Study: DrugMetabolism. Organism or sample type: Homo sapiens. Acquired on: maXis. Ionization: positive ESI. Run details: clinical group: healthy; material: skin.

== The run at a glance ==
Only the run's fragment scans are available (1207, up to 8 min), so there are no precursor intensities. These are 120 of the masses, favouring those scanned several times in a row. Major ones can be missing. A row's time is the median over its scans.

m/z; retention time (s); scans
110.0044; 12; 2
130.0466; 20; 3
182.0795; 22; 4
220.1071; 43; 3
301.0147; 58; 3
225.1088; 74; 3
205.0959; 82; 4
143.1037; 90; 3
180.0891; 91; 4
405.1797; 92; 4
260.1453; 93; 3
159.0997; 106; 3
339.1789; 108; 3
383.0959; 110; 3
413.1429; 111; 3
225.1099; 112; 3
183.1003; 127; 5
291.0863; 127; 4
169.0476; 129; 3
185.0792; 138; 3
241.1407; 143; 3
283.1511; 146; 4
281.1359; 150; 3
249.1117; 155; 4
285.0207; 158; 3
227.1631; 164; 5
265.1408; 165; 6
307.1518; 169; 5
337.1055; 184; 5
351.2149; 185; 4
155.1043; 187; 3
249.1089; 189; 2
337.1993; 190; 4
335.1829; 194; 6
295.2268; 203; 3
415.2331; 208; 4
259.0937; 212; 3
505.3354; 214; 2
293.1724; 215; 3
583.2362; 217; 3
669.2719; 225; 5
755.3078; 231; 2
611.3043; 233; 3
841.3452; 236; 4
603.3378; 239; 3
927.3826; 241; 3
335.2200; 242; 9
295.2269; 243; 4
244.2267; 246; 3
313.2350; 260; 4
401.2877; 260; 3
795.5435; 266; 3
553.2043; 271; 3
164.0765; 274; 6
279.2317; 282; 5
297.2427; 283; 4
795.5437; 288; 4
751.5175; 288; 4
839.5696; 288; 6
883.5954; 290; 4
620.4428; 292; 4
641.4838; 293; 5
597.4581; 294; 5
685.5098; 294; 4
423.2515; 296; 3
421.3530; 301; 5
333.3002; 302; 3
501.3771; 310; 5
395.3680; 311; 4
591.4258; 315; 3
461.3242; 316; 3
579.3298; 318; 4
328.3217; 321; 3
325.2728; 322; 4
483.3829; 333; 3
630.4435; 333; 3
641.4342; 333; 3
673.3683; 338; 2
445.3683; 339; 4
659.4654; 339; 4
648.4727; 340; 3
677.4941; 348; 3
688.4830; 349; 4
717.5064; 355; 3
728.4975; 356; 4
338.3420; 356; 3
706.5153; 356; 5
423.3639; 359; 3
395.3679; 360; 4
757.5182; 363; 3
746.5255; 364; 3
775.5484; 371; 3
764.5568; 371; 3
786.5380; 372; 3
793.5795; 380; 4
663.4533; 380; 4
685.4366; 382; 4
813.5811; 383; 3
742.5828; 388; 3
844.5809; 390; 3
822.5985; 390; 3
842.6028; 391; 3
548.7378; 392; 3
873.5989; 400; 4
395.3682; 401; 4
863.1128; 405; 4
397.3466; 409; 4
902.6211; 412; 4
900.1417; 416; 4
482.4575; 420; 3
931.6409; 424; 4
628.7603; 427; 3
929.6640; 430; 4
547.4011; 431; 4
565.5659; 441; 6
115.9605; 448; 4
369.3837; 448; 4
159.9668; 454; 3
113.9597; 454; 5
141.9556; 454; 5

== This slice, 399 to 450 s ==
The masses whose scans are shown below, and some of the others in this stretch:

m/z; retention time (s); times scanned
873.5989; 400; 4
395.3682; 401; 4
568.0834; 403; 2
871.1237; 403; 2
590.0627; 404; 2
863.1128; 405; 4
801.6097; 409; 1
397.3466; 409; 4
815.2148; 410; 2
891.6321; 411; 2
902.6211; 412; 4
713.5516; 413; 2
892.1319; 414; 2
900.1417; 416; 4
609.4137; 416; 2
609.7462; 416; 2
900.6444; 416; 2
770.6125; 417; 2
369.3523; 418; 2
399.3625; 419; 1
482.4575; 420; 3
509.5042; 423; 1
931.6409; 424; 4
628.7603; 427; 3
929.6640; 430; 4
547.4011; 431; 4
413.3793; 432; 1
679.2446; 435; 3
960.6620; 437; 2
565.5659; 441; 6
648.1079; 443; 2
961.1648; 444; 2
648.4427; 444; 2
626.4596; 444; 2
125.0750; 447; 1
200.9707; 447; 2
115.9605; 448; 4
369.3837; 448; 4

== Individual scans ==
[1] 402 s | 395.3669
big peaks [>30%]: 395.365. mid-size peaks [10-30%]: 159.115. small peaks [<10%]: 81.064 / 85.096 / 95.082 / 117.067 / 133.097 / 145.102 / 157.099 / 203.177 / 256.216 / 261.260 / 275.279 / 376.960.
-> Best ion formula, uncertain: C29H47+. This scan alone may not settle the call.

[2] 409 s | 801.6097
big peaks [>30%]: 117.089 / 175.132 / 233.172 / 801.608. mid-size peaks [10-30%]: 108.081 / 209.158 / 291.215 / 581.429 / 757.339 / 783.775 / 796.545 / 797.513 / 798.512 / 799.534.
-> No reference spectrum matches. No confident formula. Small ions: 108.081 C7H10N+.

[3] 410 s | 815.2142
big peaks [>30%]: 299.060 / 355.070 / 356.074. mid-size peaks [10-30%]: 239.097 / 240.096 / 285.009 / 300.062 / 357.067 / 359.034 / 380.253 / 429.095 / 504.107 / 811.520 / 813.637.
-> Likely siloxane background ion. This scan alone may not settle the call.

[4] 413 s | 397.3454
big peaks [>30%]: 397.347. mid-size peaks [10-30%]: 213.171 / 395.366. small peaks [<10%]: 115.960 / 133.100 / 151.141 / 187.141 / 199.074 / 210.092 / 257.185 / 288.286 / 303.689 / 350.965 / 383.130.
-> Composition C28H45O+; not identified further. This scan alone may not settle the call.

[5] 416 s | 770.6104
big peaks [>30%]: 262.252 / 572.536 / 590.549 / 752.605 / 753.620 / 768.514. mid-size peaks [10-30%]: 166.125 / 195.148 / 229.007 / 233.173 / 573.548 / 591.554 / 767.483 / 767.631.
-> Ion C44H84NO9+, likely [M+H]+ of C44H83NO9; structure open. Class: Sphingolipids.
Peak formulas, by exact mass:
233.173 = C12H25O4+
262.252 = C18H32N+
572.536 = C38H70NO2+
573.548 = C35H73O5+
590.549 = C38H72NO3+
752.605 = C44H82NO8+ (H2O lost)

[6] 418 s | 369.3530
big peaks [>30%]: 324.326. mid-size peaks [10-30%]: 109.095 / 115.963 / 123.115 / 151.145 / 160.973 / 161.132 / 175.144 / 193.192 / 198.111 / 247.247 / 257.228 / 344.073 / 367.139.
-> Composition C27H45+; not identified further. This scan alone may not settle the call.

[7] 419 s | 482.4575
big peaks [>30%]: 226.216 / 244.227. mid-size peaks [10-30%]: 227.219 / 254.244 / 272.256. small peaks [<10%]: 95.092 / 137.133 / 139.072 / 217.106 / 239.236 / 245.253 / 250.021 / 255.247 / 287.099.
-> Ion C30H60NO3+, likely [M+H]+ of C30H59NO3; structure open. Class: Fatty Acyls. This scan alone may not settle the call.
Peak formulas, by exact mass:
137.133 = C10H17+
226.216 = C14H28NO+
239.236 = C16H31O+
244.227 = C14H30NO2+
272.256 = C16H34NO2+

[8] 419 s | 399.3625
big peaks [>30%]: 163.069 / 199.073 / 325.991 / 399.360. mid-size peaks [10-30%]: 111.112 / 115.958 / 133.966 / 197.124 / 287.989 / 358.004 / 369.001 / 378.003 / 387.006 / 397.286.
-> Best ion formula, uncertain: C28H47O+. This scan alone may not settle the call. Some main peaks are unassigned, so the spectrum may be mixed.

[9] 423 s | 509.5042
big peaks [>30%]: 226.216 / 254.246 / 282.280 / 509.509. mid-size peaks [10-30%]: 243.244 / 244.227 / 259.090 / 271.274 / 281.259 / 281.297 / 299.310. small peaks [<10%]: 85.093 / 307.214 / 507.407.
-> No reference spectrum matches. Candidate ion formulas, none certain: C32H65N2O2+, score 0.38.

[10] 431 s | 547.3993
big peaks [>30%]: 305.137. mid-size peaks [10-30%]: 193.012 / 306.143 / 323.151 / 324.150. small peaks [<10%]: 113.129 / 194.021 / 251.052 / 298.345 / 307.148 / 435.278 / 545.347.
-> Ion C33H55O6+, likely [M+H]+ of C33H54O6; structure open. This scan alone may not settle the call.
Candidates for C33H54O6 [M+H]+, with the chance of each:
Tris(2-ethylhexyl)trimellitate, CCCCC(CC)COC(=O)c1ccc(C(=O)OCC(CC)CCCC)c(C(=O)OCC(CC)CCCC)c1, p=0.20
trioctyl benzene-1,2,4-tricarboxylate, CCCCCCCCOC(=O)c1ccc(C(=O)OCCCCCCCC)c(C(=O)OCCCCCCCC)c1, p=0.17
CCCCCC(C)COC(=O)c1ccc(C(=O)OCCC(C)CCCC)c(C(=O)OCCCCC(C)CC)c1, p=0.03
trioctan-2-yl benzene-1,2,4-tricarboxylate, CCCCCCC(C)OC(=O)c1ccc(C(=O)OC(C)CCCCCC)c(C(=O)OC(C)CCCCCC)c1, p=0.03
none of these, p=0.57
Peak formulas, by exact mass:
193.012 = C9H5O5+
305.137 = C17H21O5+

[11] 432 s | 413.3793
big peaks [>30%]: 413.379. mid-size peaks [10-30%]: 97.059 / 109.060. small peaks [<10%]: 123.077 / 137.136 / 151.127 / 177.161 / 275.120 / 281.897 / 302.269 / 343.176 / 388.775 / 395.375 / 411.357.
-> Best ion formula, uncertain: C29H49O+. This scan alone may not settle the call.

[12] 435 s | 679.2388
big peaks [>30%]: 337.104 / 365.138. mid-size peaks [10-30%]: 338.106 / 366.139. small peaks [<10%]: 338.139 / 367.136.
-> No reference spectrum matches. Candidate ion formulas, none certain: C36H39O13+, score 0.30.

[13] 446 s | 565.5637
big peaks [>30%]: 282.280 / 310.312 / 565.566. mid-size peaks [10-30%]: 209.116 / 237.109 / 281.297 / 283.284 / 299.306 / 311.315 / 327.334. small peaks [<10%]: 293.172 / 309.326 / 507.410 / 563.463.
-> Likely N-[2-(hexadecanoylamino)ethyl]octadecanamide, CCCCCCCCCCCCCCCCCC(=O)NCCNC(=O)CCCCCCCCCCCCCCC or a close isomer (C36H72N2O2, [M+H]+).
Peak formulas, by exact mass:
281.297 = C18H37N2+
282.280 = C18H36NO+
299.306 = C18H39N2O+
309.326 = C20H41N2+
310.312 = C20H40NO+
327.334 = C20H43N2O+
565.566 = precursor

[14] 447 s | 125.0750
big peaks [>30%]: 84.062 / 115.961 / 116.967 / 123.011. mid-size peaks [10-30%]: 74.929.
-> Likely inorganic or metal-containing ion. This scan alone may not settle the call.

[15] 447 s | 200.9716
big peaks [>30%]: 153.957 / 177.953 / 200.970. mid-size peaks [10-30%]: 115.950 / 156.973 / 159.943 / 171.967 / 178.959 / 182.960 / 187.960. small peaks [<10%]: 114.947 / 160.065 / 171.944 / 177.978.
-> Likely inorganic or metal-containing ion. This scan alone may not settle the call.

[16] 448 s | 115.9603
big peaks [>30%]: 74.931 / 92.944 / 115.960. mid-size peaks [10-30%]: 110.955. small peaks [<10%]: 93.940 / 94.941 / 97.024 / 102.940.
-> Likely inorganic or metal-containing ion.

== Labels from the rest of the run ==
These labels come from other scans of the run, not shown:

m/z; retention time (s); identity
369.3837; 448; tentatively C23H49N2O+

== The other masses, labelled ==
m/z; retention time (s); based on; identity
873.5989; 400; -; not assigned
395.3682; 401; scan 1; tentatively C29H47+
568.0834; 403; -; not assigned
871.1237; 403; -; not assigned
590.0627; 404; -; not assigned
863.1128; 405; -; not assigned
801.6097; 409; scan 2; not assigned
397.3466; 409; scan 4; probably C28H45O+
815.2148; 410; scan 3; probably a siloxane background ion
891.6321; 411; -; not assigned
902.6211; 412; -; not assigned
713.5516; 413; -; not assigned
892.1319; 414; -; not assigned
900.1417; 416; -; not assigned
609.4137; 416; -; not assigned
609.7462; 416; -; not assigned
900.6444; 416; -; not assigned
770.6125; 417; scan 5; probably C44H83NO9 [M+H]+
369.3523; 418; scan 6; probably C27H45+
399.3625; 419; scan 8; tentatively C28H47O+ (the spectrum may be mixed)
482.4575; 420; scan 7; probably C30H59NO3 [M+H]+
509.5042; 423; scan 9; not assigned
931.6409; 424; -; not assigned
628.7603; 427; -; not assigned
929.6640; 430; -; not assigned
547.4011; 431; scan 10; probably C33H54O6 [M+H]+
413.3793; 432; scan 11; tentatively C29H49O+
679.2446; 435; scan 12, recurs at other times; not assigned (perhaps background, or a peak's tail)
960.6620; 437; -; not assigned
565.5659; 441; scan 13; likely N-[2-(hexadecanoylamino)ethyl]octadecanamide or an isomer, C36H72N2O2 [M+H]+, usually a lab contaminant
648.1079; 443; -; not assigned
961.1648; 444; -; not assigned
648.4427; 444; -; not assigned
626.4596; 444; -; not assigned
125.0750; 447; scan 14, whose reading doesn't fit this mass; not assigned
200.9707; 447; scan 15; probably an inorganic or metal-containing ion
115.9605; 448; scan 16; probably an inorganic or metal-containing ion